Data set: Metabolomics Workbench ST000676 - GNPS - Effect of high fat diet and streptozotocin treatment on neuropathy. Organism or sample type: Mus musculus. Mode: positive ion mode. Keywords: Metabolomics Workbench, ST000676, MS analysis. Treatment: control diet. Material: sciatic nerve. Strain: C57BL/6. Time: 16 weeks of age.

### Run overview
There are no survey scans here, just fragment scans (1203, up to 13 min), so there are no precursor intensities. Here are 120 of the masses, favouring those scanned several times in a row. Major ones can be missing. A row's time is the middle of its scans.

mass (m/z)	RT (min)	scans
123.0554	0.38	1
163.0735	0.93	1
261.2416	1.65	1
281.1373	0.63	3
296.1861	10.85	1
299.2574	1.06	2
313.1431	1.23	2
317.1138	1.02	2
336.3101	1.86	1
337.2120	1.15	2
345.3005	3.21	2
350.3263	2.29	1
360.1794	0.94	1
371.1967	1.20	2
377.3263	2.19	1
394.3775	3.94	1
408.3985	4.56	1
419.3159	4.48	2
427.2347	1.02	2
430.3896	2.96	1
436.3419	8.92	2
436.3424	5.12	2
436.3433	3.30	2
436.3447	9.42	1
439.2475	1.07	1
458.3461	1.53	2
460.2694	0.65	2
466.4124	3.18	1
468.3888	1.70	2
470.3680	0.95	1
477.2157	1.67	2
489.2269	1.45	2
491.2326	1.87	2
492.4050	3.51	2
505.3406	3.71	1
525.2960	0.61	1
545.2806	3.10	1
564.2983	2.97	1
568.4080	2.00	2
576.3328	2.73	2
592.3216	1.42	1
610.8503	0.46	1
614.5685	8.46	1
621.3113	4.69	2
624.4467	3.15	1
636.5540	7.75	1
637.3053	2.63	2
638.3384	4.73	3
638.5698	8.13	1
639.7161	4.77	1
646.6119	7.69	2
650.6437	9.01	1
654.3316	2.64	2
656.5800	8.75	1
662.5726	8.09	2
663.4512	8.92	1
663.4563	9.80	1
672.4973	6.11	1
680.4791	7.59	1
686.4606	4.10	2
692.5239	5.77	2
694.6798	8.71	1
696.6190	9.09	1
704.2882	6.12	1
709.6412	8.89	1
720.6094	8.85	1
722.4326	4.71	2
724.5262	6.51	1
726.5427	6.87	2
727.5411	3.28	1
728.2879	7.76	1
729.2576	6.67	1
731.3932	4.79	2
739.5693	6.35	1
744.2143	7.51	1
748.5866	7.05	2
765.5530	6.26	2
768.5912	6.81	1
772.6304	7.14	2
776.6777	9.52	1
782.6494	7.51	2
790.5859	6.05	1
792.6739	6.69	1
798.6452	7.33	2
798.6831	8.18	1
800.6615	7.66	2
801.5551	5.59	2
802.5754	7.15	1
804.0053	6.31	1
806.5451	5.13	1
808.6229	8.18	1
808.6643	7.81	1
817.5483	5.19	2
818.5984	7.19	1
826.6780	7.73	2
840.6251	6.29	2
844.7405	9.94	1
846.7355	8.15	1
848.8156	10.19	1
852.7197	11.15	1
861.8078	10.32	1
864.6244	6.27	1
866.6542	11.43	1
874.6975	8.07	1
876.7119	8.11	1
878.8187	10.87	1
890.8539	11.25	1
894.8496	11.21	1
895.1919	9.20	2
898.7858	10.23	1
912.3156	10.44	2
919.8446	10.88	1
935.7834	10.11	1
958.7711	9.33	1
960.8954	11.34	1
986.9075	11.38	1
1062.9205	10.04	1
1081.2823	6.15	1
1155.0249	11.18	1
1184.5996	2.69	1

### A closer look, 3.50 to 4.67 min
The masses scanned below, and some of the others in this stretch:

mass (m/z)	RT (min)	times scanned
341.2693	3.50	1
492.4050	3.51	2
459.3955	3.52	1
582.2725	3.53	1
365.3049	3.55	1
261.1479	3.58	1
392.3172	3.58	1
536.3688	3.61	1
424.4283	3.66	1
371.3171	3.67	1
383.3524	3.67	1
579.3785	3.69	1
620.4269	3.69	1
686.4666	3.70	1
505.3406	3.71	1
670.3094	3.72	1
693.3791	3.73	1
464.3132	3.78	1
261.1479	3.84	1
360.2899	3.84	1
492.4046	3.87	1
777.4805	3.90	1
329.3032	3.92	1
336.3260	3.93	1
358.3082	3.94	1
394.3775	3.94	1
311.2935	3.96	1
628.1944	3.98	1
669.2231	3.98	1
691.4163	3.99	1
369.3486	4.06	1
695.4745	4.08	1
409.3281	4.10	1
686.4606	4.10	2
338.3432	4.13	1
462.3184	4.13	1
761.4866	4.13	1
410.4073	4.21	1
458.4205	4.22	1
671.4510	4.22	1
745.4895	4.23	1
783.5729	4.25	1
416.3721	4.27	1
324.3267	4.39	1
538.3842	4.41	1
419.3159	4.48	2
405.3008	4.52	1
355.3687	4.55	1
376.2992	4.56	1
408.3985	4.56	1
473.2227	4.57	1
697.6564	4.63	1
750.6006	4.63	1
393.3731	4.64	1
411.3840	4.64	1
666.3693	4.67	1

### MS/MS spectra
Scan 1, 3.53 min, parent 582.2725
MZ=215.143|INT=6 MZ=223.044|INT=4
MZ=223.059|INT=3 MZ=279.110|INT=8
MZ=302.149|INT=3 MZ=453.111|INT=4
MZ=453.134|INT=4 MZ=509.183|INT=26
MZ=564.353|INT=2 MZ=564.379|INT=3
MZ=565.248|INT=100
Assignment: Ion formula probably C29H46NO7P2+.
Annotated peaks:
  215.143: C15H19O+
  509.183: C25H35O7P2+ loss of C4H11N
  565.248: C29H43O7P2+ loss of NH3

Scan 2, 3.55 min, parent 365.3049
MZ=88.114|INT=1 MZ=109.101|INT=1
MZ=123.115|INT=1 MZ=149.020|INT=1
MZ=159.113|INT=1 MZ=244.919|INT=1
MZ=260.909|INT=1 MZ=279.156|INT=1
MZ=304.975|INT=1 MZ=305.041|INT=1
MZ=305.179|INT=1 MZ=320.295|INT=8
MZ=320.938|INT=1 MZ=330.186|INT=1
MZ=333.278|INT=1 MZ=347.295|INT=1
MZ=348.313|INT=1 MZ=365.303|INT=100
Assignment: Ion formula probably C23H41O3+.

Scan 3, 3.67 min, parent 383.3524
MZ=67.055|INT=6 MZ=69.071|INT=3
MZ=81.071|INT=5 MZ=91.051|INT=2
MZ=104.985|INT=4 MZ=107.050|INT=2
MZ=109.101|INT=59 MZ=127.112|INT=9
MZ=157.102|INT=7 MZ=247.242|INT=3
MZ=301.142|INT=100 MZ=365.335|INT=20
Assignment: Ion formula probably C24H47O3+.

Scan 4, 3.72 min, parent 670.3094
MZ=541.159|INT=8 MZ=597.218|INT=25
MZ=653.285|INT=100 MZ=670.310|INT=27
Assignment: Tentative formulas, best first: C36H45N3NaO8+ 0.26.

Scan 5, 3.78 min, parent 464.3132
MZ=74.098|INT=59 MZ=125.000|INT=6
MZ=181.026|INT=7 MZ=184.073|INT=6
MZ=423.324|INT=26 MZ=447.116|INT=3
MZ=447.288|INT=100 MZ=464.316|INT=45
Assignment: Ion formula probably C23H47NO6P+. The call may need more than this one scan.
Annotated peaks:
  125.000: C2H6O4P+
  181.026: C5H10O5P+
  184.073: C5H15NO4P+
  447.288: C23H44O6P+ loss of NH3
  464.316: C23H47NO6P+ (precursor)

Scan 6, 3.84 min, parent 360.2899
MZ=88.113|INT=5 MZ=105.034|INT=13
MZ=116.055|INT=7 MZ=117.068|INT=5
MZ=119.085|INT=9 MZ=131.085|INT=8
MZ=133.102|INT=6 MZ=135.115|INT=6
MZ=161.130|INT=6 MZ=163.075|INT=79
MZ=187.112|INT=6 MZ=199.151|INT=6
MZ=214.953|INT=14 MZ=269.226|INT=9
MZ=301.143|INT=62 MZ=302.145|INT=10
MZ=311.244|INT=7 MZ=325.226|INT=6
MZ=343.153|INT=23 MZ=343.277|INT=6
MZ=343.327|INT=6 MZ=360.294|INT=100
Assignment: Losses from the precursor: C3H9NO2 to 269.226. Low-mass fragments fit 131.085 C10H11+, 119.085 C9H11+.

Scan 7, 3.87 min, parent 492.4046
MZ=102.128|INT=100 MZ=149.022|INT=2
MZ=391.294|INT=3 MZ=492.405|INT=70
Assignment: Ion formula probably C30H54NO4+.

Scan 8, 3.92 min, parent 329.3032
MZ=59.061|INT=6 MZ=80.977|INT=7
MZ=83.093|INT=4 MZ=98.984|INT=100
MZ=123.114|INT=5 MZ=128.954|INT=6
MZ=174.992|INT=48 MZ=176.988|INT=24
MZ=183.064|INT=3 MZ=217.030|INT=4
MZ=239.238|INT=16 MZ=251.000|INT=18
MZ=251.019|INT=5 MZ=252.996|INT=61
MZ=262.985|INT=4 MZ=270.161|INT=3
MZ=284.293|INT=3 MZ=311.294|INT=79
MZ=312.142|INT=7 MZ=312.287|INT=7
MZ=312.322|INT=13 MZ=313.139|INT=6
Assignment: C20H41O3+; most likely C20H40O3 as [M+H]+. No structure assigned.

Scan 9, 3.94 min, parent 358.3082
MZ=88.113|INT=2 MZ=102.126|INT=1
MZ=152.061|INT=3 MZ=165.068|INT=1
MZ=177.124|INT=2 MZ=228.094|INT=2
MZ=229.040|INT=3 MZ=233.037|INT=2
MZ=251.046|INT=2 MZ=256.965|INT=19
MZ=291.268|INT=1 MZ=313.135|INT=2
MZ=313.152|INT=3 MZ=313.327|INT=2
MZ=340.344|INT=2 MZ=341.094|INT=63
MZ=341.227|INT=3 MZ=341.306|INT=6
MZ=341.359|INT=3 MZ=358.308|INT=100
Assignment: Ion formula probably C22H41NNaO+. This ion alone may not settle the call.

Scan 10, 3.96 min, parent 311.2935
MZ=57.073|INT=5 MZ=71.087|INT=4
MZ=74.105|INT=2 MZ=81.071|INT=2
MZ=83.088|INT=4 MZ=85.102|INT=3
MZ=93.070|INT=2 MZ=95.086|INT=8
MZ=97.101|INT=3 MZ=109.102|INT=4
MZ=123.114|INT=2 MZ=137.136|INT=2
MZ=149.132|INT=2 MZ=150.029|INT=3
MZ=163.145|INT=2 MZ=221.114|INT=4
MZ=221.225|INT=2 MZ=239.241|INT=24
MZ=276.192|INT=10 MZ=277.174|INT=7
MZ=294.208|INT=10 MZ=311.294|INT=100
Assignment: The ion is C20H39O2+. This scan alone may not settle the call.

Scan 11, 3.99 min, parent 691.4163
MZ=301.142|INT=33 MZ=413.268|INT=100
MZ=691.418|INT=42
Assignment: Ion formula probably C40H60NaO8+. This scan alone may not settle the call.

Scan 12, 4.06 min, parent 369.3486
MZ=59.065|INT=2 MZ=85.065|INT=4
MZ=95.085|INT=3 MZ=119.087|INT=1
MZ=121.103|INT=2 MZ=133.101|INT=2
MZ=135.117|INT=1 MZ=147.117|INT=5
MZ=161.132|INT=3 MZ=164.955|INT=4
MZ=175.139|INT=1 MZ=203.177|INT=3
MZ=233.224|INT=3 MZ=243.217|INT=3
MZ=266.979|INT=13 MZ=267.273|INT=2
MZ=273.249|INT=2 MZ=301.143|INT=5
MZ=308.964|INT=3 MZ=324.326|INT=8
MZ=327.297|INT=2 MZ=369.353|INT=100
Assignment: Losses from the precursor: CH3NO to 324.326. Low-mass fragments fit 161.132 C12H17+, 147.117 C11H15+, 135.117 C10H15+, 133.101 C10H13+, 95.085 C7H11+, 85.065 C5H9O+.

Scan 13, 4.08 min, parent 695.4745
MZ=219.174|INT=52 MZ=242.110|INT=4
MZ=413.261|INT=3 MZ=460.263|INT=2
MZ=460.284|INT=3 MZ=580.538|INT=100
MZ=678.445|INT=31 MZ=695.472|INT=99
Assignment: Ion formula probably C40H63N4O6+.

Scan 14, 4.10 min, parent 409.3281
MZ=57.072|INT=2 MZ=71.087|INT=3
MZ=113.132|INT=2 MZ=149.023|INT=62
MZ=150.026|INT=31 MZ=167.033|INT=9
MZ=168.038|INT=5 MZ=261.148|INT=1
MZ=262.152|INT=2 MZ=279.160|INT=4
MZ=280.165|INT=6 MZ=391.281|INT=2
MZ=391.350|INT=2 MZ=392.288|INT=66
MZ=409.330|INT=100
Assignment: Ion formula probably C23H46NaO4+. This ion alone may not settle the call.

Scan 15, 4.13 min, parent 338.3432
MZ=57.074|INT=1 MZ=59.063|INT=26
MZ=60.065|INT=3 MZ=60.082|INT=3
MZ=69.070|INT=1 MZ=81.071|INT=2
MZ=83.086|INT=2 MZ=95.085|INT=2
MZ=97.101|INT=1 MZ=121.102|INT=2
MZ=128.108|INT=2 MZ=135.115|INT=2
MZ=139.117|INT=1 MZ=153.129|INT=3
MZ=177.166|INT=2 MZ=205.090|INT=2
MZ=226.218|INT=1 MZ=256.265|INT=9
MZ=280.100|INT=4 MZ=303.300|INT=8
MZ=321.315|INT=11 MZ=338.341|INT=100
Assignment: Ion formula probably C22H44NO+. This scan alone may not settle the call.

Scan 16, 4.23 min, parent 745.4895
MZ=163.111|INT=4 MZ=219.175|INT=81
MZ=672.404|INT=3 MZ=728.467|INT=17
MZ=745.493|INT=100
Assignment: [M+NH4]+ of C44H61N3O6; best candidate, uncertain: CC(C)(C)c1cc(Cn2c(=O)n(Cc3cc(C(C)(C)C)c(O)c(C(C)(C)C)c3)c(=O)n(Cc3cc(C(C)(C)C)c(O)c(C(C)(C)C)c3)c2=O)ccc1O.
Annotated peaks:
  163.111: C11H15O+
  219.175: C15H23O+
  745.493: C44H65N4O6+ (precursor)
Possible structures for C44H61N3O6 [M+NH4]+ (probability):
  CC(C)(C)c1cc(Cn2c(=O)n(Cc3cc(C(C)(C)C)c(O)c(C(C)(C)C)c3)c(=O)n(Cc3cc(C(C)(C)C)c(O)c(C(C)(C)C)c3)c2=O)ccc1O (67%)
  something else (33%)

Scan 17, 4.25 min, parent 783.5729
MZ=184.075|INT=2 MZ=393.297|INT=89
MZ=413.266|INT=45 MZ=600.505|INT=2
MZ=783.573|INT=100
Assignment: C46H80NaO8+; most likely C46H80O8 as [M+Na]+. No structure assigned.

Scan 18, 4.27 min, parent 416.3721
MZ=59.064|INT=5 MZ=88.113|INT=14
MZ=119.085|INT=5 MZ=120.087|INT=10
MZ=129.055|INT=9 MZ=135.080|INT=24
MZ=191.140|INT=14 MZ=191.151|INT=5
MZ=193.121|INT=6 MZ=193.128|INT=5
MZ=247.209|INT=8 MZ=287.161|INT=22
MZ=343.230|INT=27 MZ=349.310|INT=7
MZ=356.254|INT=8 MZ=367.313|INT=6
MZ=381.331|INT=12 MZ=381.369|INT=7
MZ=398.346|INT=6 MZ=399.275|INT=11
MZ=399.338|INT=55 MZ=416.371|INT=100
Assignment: Ion formula probably C24H50NO4+. This scan alone may not settle the call.

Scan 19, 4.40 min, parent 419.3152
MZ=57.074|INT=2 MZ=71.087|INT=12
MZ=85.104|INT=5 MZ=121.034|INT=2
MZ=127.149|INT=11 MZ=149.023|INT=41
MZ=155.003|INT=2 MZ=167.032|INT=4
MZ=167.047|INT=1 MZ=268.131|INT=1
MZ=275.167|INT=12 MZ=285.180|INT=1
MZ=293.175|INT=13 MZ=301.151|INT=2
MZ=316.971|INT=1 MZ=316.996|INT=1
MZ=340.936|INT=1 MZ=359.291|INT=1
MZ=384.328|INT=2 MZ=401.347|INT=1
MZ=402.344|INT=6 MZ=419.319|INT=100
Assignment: Low-mass fragments fit 127.149 C9H19+. Tentative formulas, best first: C26H43O4+ 0.35. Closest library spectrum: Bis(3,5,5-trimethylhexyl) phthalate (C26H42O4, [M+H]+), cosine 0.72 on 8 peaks; too weak to name it.

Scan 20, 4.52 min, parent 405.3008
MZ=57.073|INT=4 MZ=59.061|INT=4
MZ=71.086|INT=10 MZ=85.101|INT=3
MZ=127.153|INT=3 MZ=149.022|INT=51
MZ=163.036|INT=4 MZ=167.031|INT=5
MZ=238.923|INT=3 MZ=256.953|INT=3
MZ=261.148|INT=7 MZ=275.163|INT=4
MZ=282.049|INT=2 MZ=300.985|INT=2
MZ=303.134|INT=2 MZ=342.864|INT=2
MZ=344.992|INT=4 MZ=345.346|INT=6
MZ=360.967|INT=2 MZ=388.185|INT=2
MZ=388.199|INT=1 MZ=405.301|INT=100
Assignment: Ion formula probably C25H41O4+. This scan alone may not settle the call.
Annotated peaks:
  71.086: C5H11+
  85.101: C6H13+
  149.022: C8H5O3+
  261.148: C16H21O3+
  275.163: C17H23O3+
  405.301: C25H41O4+ (precursor)
Possible structures for C25H40O4 [M+H]+ (probability):
  2-O-(2-ethylhexyl) 1-O-nonyl benzene-1,2-dicarboxylate, CCCCCCCCCOC(=O)c1ccccc1C(=O)OCC(CC)CCCC (8%)
  CC(C)CCCCCCOC(=O)c1ccccc1C(=O)OCCCCCC(C)C (6%)
  2-O-(7-methyloctyl) 1-O-octyl benzene-1,2-dicarboxylate, CCCCCCCCOC(=O)c1ccccc1C(=O)OCCCCCCC(C)C (5%)
  2-O-(6-methylheptyl) 1-O-nonyl benzene-1,2-dicarboxylate, CCCCCCCCCOC(=O)c1ccccc1C(=O)OCCCCCC(C)C (4%)
  something else (77%)

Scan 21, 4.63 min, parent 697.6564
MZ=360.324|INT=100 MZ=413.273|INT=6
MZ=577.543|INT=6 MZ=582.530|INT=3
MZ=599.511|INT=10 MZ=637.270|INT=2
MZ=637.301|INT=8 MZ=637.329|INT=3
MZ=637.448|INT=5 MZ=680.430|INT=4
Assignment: Ion formula probably C44H86N2NaO2+. This scan alone may not settle the call.

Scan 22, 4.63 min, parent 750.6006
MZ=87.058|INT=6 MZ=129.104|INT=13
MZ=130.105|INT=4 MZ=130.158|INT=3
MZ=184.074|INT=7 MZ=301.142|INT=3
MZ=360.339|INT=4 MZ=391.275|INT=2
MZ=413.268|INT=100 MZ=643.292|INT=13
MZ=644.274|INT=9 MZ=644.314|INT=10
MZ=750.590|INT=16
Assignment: Tentative formulas, best first: C41H85NO8P+ 0.40.

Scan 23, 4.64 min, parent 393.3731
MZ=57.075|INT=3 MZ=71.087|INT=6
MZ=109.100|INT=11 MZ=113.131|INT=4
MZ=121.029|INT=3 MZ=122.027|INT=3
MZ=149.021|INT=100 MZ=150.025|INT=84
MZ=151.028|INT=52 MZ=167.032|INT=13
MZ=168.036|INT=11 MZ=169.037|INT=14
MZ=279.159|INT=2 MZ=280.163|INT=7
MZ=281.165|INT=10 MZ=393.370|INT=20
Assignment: Ion formula probably C26H49O2+. This ion alone may not settle the call. Some main peaks are unassigned, so the spectrum may be mixed.

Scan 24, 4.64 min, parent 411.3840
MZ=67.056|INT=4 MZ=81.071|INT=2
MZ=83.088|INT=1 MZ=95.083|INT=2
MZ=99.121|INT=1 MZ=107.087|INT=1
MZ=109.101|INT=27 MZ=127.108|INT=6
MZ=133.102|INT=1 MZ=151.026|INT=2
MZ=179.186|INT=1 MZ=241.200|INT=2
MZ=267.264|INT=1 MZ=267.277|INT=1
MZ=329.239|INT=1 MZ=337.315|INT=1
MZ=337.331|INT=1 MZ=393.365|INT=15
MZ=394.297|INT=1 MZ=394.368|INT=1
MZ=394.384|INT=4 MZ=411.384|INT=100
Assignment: The ion is C26H51O3+. This scan alone may not settle the call.

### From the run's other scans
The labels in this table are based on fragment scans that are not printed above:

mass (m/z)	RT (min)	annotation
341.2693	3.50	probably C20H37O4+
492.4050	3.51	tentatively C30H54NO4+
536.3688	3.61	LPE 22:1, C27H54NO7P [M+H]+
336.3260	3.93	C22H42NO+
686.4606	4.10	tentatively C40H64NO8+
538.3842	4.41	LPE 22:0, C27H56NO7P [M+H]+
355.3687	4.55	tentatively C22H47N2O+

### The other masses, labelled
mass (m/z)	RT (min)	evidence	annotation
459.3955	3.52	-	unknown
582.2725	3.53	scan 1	tentatively C29H46NO7P2+
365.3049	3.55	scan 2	tentatively C23H41O3+
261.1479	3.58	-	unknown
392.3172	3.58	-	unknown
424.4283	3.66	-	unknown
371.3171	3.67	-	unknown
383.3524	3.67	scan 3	tentatively C24H47O3+
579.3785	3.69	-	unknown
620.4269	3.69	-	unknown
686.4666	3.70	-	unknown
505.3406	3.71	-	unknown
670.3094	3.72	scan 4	unknown
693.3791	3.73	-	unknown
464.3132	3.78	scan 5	tentatively C23H47NO6P+
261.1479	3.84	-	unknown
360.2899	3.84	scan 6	unknown
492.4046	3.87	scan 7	tentatively C30H54NO4+
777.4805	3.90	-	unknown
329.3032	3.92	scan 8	probably C20H40O3 [M+H]+
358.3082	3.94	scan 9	tentatively C22H41NNaO+
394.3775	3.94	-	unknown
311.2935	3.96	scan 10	probably C20H39O2+
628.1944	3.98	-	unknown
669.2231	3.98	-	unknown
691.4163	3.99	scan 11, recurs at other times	tentatively C40H60NaO8+ (perhaps background, or a peak's tail)
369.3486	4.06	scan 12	unknown
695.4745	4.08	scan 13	tentatively C40H63N4O6+
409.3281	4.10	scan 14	tentatively C23H46NaO4+
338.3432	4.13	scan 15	tentatively C22H44NO+
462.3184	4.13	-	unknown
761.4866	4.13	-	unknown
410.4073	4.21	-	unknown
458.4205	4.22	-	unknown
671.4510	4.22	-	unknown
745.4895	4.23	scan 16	tentatively CC(C)(C)c1cc(Cn2c(=O)n(Cc3cc(C(C)(C)C)c(O)c(C(C)(C)C)c3)c(=O)n(Cc3cc(C(C)(C)C)c(O)c(C(C)(C)C)c3)c2=O)ccc1O, C44H61N3O6 [M+NH4]+, usually a lab contaminant
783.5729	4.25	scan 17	probably C46H80O8 [M+Na]+
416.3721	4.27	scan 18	tentatively C24H50NO4+
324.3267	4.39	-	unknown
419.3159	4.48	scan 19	unknown
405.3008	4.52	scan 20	tentatively C25H41O4+
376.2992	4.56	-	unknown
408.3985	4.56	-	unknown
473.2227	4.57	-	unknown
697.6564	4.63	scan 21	tentatively C44H86N2NaO2+
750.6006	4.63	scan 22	unknown
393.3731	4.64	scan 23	tentatively C26H49O2+ (the spectrum may be mixed)
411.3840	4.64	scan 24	probably C26H51O3+
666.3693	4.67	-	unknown